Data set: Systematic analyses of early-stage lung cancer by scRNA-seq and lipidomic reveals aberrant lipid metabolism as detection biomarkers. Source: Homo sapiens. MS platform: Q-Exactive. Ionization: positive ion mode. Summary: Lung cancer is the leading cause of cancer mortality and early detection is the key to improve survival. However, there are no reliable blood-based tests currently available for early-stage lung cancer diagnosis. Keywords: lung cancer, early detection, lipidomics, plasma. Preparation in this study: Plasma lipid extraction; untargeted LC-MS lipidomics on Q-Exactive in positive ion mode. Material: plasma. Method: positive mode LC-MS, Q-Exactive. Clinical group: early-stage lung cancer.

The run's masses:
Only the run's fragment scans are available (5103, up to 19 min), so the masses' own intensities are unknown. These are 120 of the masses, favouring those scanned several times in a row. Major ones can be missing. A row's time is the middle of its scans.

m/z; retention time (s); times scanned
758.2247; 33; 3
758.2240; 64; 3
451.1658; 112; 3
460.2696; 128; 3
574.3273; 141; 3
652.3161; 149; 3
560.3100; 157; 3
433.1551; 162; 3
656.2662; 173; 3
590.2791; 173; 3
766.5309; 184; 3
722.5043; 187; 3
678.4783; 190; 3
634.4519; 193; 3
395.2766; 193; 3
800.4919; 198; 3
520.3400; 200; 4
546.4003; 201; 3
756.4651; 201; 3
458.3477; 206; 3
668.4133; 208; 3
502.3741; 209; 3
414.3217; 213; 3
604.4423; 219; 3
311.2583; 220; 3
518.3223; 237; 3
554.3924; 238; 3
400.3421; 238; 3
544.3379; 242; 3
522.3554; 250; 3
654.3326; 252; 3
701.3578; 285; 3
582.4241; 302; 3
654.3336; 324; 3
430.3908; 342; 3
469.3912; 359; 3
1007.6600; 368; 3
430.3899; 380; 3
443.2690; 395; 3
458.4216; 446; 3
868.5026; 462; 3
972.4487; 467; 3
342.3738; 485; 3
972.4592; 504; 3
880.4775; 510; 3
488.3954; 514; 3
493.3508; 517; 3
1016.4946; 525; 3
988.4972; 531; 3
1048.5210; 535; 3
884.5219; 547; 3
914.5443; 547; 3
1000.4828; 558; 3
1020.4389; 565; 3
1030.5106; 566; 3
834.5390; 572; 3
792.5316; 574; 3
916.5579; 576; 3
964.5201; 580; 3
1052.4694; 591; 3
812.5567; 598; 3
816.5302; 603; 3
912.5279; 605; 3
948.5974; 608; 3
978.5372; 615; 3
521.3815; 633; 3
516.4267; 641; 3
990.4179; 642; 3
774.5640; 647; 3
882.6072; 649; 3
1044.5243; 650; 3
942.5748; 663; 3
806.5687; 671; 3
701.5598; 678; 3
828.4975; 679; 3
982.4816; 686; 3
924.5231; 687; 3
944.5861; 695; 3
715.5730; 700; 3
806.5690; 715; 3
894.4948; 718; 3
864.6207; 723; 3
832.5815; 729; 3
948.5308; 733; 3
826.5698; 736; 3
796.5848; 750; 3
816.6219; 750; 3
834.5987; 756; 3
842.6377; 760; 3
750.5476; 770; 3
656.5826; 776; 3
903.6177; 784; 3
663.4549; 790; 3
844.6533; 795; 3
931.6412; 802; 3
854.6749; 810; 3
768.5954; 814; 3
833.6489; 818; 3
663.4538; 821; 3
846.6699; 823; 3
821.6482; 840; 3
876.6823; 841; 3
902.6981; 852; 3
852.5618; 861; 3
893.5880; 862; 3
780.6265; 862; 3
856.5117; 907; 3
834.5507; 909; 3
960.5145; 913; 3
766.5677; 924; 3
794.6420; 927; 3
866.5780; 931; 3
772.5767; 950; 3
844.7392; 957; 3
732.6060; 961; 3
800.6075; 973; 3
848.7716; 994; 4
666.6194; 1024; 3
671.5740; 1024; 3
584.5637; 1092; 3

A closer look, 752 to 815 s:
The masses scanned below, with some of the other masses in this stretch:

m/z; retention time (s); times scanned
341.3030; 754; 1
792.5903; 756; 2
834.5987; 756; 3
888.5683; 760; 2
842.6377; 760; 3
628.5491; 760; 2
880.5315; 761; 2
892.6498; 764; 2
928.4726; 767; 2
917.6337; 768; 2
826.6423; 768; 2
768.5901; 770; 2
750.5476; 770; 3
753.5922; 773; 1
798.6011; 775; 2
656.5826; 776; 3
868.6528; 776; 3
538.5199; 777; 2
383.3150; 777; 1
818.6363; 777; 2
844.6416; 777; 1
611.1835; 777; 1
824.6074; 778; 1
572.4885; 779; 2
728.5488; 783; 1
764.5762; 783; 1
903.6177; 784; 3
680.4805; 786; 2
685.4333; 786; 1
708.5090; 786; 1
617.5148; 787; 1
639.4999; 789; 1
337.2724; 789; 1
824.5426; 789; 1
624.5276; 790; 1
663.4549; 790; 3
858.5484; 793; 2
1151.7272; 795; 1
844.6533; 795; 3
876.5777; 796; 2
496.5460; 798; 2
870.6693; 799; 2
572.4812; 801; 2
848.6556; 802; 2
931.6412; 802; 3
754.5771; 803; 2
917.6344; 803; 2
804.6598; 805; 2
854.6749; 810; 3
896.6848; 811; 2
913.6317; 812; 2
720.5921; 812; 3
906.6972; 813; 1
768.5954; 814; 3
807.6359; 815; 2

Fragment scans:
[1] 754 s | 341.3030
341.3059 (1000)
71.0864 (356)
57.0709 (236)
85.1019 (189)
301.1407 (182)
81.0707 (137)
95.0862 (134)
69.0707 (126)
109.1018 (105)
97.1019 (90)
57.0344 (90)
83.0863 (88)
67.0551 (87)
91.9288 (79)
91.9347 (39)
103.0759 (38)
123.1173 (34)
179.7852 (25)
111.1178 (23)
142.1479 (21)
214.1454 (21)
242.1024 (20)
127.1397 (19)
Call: Tentative composition C21H41O3+. Confidence 0.79.
Peak formulas, by exact mass:
  341.3059 C21H41O3+ (precursor)
  123.1173 C9H15+
  111.1178 C8H15+
  109.1018 C8H13+
  103.0759 C5H11O2+
  97.1019 C7H13+
  95.0862 C7H11+
  85.1019 C6H13+
  83.0863 C6H11+
  81.0707 C6H9+
  71.0864 C5H11+
  69.0707 C5H9+
  67.0551 C5H7+
  57.0709 C4H9+
  57.0344 C3H5O+

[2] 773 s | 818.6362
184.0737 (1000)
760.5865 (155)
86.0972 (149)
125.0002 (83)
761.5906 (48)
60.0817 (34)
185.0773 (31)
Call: Tentative composition C47H90NNaO6P+. Another ion of the same compound would help confirm this. Confidence 0.88.
Peak formulas, by exact mass:
  86.0972 C5H12N+

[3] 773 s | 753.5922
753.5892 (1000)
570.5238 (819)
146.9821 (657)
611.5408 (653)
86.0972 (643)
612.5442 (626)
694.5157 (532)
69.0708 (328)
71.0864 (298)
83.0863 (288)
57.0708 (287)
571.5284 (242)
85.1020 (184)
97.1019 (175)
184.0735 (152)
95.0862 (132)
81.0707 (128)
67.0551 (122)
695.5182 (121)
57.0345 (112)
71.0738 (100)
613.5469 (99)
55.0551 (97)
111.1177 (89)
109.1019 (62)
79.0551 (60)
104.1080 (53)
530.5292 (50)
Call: C41H83N2NaO6P+; most likely C41H83N2O6P as [M+Na]+. No structure assigned. Confidence 0.75.
Peak formulas, by exact mass:
  753.5892 C41H83N2NaO6P+ (precursor)
  694.5157 C38H74NNaO6P+ (C3H9N lost)
  612.5442 C35H76NNaO3P+
  111.1177 C8H15+
  109.1019 C8H13+
  104.1080 C5H14NO+
  97.1019 C7H13+
  95.0862 C7H11+
  86.0972 C5H12N+
  85.1020 C6H13+
  83.0863 C6H11+
  81.0707 C6H9+
  79.0551 C6H7+
  71.0864 C5H11+
  69.0708 C5H9+
  67.0551 C5H7+
  57.0708 C4H9+
  57.0345 C3H5O+
  55.0551 C4H7+

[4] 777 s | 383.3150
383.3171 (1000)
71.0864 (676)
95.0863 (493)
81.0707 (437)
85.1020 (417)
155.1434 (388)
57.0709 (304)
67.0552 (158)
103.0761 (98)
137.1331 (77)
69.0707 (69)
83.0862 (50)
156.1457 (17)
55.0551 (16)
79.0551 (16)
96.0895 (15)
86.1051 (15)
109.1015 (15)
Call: Tentative composition C23H43O4+.
Peak formulas, by exact mass:
  383.3171 C23H43O4+ (precursor)
  155.1434 C10H19O+
  137.1331 C10H17+
  103.0761 C5H11O2+
  95.0863 C7H11+
  85.1020 C6H13+
  83.0862 C6H11+
  81.0707 C6H9+
  71.0864 C5H11+
  69.0707 C5H9+
  67.0552 C5H7+
  57.0709 C4H9+

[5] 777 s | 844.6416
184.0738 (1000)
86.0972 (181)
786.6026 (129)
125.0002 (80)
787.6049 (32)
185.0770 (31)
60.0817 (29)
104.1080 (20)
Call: Tentative composition C47H91NO9P+. Confidence 0.65.
Peak formulas, by exact mass:
  786.6026 C44H85NO8P+ (C3H6O lost)
  125.0002 C2H6O4P+
  86.0972 C5H12N+

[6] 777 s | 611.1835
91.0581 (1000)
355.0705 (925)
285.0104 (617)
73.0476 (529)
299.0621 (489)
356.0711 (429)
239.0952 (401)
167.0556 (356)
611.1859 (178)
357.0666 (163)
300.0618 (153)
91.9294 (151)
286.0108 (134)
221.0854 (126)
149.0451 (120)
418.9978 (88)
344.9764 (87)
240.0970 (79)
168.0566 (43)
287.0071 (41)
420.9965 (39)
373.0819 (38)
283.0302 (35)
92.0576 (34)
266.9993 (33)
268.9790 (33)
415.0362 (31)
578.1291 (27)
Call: Likely siloxane background ion. Confidence 0.95.

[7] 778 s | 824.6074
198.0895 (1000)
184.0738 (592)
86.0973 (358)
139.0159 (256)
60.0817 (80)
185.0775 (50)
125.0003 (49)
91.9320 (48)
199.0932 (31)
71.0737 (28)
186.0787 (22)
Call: Fragments with one fitting formula: 86.0973 C5H12N+, 60.0817 C3H10N+.

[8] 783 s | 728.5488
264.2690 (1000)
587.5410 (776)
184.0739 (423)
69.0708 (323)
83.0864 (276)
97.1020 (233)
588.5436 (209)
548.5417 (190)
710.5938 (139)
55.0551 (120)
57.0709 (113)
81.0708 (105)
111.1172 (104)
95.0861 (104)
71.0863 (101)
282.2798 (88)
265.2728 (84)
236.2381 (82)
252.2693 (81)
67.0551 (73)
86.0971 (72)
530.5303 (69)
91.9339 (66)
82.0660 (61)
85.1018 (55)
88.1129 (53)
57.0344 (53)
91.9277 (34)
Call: Fragments with one fitting formula: 111.1172 C8H15+, 97.1020 C7H13+, 95.0861 C7H11+, 88.1129 C5H14N+, 86.0971 C5H12N+, 85.1018 C6H13+, 83.0864 C6H11+, 82.0660 C5H8N+, 81.0708 C6H9+, 71.0863 C5H11+, 69.0708 C5H9+, 67.0551 C5H7+, 57.0709 C4H9+, 57.0344 C3H5O+, 55.0551 C4H7+.

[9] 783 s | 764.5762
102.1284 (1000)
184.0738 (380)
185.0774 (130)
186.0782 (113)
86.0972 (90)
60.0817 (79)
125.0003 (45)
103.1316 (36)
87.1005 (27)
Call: Fragments with one fitting formula: 102.1284 C6H16N+, 86.0972 C5H12N+, 60.0817 C3H10N+.

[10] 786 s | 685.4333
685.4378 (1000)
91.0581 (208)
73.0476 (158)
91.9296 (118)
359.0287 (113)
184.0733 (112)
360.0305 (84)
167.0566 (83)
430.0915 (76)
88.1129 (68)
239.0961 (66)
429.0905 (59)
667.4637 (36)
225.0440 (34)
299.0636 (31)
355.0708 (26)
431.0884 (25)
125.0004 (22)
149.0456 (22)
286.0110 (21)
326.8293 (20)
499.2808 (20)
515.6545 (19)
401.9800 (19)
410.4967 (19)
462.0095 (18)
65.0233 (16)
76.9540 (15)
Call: Likely siloxane background ion. Confidence 0.95.

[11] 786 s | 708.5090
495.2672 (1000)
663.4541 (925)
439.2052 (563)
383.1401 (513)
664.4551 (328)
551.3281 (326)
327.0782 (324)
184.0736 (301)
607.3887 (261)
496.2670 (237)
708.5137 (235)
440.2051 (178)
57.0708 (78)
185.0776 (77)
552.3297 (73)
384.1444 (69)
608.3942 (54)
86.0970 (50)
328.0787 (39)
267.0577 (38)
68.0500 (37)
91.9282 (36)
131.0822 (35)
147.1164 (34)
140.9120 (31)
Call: Precursor loses C2H7N to 663.4541. Fragments with one fitting formula: 86.0970 C5H12N+, 57.0708 C4H9+.

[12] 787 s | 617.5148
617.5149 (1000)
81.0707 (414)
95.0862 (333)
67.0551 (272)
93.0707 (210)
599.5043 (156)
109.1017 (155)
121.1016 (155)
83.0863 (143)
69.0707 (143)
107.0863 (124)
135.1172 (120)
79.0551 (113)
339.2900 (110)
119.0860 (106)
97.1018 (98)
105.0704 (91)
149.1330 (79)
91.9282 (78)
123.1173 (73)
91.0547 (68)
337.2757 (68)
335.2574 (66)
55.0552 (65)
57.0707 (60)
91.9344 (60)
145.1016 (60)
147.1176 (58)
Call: Tentative composition C39H69O5+. Confidence 0.70.
Peak formulas, by exact mass:
  617.5149 C39H69O5+ (precursor)
  599.5043 C39H67O4+ (H2O lost)
  339.2900 C21H39O3+
  337.2757 C21H37O3+
  335.2574 C21H35O3+
  149.1330 C11H17+
  147.1176 C11H15+
  145.1016 C11H13+
  135.1172 C10H15+
  123.1173 C9H15+
  121.1016 C9H13+
  119.0860 C9H11+
  109.1017 C8H13+
  107.0863 C8H11+
  105.0704 C8H9+
  97.1018 C7H13+
  95.0862 C7H11+
  93.0707 C7H9+
  91.0547 C7H7+
  83.0863 C6H11+
  81.0707 C6H9+
  79.0551 C6H7+
  69.0707 C5H9+
  67.0551 C5H7+
  57.0707 C4H9+
  55.0552 C4H7+

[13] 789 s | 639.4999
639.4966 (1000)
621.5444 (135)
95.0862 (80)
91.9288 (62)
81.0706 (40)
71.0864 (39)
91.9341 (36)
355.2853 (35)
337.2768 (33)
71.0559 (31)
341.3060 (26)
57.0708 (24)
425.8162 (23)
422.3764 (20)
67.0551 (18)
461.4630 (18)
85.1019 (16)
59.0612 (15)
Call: Tentative composition C39H68NaO5+. Another ion of the same compound would help confirm this. Confidence 0.57.
Peak formulas, by exact mass:
  639.4966 C39H68NaO5+ (precursor)
  341.3060 C21H41O3+
  337.2768 C21H37O3+
  95.0862 C7H11+
  85.1019 C6H13+
  81.0706 C6H9+
  71.0864 C5H11+
  67.0551 C5H7+
  57.0708 C4H9+

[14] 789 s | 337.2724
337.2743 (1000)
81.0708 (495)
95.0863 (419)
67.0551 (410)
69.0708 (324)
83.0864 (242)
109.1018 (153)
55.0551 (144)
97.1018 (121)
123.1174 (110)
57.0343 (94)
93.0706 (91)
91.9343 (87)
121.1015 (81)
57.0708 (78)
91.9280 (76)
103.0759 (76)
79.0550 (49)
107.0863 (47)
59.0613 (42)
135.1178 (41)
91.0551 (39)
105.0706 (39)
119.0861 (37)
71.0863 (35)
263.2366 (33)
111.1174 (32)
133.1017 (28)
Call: A weak lead: MG 18:2, C21H38O4, [M+H-H2O]+. Confidence 0.69.
Peak formulas, by exact mass:
  337.2743 C21H37O3+ (precursor)
  263.2366 C18H31O+ (C3H6O2 lost)
  135.1178 C10H15+
  133.1017 C10H13+
  123.1174 C9H15+
  121.1015 C9H13+
  119.0861 C9H11+
  111.1174 C8H15+
  109.1018 C8H13+
  107.0863 C8H11+
  105.0706 C8H9+
  103.0759 C5H11O2+
  97.1018 C7H13+
  95.0863 C7H11+
  93.0706 C7H9+
  91.0551 C7H7+
  83.0864 C6H11+
  81.0708 C6H9+
  79.0550 C6H7+
  71.0863 C5H11+
  69.0708 C5H9+
  67.0551 C5H7+
  57.0708 C4H9+
  57.0343 C3H5O+
  55.0551 C4H7+

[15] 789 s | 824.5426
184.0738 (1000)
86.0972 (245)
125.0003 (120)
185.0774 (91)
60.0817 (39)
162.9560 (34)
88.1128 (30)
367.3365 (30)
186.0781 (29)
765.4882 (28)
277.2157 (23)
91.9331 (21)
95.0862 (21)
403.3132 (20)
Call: Tentative composition C45H79NO10P+.
Peak formulas, by exact mass:
  125.0003 C2H6O4P+
  86.0972 C5H12N+

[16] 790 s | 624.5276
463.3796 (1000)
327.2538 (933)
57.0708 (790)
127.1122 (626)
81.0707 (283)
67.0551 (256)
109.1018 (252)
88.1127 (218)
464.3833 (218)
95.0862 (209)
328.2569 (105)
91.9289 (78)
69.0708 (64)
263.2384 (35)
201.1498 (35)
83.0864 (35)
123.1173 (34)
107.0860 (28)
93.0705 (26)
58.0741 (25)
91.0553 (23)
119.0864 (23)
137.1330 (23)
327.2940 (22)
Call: Fragments with one fitting formula: 109.1018 C8H13+, 95.0862 C7H11+, 88.1127 C5H14N+, 81.0707 C6H9+, 69.0708 C5H9+, 67.0551 C5H7+, 57.0708 C4H9+.

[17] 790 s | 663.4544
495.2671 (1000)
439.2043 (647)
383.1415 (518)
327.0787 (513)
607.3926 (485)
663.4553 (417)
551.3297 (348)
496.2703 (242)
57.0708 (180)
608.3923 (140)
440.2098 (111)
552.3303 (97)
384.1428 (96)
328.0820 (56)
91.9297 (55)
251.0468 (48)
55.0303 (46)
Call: Tris(2,4-di-tert-butylphenyl)phosphate, C42H63O4P, [M+H]+, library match (level 2). SMILES CC(C)(C)c1cc(C(C)(C)C)ccc1OP(=O)(Oc1ccc(C(C)(C)C)cc1C(C)(C)C)Oc1ccc(C(C)(C)C)cc1C(C)(C)C Stereochemistry is not determined.
Peak formulas, by exact mass:
  663.4553 C42H64O4P+ (precursor)
  607.3926 C38H56O4P+ (C4H8 lost)
  551.3297 C34H48O4P+
  495.2671 C30H40O4P+
  439.2043 C26H32O4P+
  383.1415 C22H24O4P+
  327.0787 C18H16O4P+

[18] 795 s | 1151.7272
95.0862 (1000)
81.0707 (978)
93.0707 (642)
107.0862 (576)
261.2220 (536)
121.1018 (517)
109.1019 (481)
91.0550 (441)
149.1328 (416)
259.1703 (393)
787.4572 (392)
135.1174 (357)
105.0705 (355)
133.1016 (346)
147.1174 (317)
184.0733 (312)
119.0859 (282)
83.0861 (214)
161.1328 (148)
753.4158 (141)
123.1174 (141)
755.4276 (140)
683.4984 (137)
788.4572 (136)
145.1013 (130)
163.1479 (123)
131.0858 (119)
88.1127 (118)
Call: Fragments with one fitting formula: 147.1174 C11H15+, 135.1174 C10H15+, 133.1016 C10H13+, 123.1174 C9H15+, 121.1018 C9H13+, 119.0859 C9H11+, 109.1019 C8H13+, 107.0862 C8H11+, 105.0705 C8H9+, 95.0862 C7H11+, 93.0707 C7H9+, 91.0550 C7H7+, 88.1127 C5H14N+, 83.0861 C6H11+, 81.0707 C6H9+. Commonly read as 91.0550 (benzyl or tropylium), though other structures fit.

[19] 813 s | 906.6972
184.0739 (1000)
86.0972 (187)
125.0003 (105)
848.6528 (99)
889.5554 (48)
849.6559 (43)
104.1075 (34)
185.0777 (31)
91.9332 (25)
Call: The ion is C53H97NO8P+. A better scan would help confirm this. Confidence 0.96.
Peak formulas, by exact mass:
  848.6528 C50H91NO7P+ (C3H6O lost)
  125.0003 C2H6O4P+
  86.0972 C5H12N+

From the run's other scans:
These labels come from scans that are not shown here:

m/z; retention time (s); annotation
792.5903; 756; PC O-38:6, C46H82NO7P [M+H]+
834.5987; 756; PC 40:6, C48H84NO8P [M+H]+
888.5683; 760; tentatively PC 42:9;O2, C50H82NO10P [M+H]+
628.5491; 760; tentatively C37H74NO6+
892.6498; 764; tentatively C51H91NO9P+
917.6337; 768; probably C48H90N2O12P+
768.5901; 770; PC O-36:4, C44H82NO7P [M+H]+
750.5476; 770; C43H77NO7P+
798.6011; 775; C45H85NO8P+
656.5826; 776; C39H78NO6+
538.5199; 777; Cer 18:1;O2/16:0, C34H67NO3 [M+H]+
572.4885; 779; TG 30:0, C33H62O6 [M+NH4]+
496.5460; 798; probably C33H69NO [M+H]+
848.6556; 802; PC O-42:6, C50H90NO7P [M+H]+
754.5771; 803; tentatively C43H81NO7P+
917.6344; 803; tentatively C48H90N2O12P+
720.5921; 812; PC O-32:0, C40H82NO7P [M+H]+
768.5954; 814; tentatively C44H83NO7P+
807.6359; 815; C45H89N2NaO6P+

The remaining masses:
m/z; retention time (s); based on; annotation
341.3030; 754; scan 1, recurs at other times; tentatively C21H41O3+ (perhaps background, or a peak's tail)
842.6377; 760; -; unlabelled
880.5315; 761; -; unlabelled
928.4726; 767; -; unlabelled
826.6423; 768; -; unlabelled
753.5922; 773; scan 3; probably C41H83N2O6P [M+Na]+
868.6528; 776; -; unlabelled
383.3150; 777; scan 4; tentatively C23H43O4+
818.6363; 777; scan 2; tentatively C47H90NNaO6P+
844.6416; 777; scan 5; tentatively C47H91NO9P+
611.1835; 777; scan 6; probably a siloxane background ion
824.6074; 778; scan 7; unlabelled
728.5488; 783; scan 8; unlabelled
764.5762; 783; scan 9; unlabelled
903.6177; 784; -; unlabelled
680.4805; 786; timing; probably [M+NH4]+ of the molecule that gives 663.4549 (putatively Tris(2,4-di-tert-butylphenyl)phosphate), usually a lab contaminant
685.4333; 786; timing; probably [M+Na]+ of the molecule that gives 663.4549 (putatively Tris(2,4-di-tert-butylphenyl)phosphate), usually a lab contaminant
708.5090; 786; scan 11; unlabelled
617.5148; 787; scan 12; tentatively C39H69O5+
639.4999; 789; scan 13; tentatively C39H68NaO5+
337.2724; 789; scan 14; tentatively MG 18:2, C21H38O4 [M+H-H2O]+
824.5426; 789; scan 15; tentatively C45H79NO10P+
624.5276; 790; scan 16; unlabelled
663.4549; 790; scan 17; putatively Tris(2,4-di-tert-butylphenyl)phosphate, C42H63O4P [M+H]+, usually a lab contaminant
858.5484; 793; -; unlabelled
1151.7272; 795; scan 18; unlabelled
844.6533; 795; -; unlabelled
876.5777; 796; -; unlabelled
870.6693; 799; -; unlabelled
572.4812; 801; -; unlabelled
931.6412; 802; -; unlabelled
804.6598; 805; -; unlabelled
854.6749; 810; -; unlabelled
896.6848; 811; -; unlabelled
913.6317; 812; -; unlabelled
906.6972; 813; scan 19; probably C53H97NO8P+

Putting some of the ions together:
- At 790 s, 3 masses probably come from one molecule, putatively Tris(2,4-di-tert-butylphenyl)phosphate (C42H63O4P), usually a lab contaminant: 663.4549 [M+H]+, 685.4333 [M+Na]+ and 680.4805 [M+NH4]+.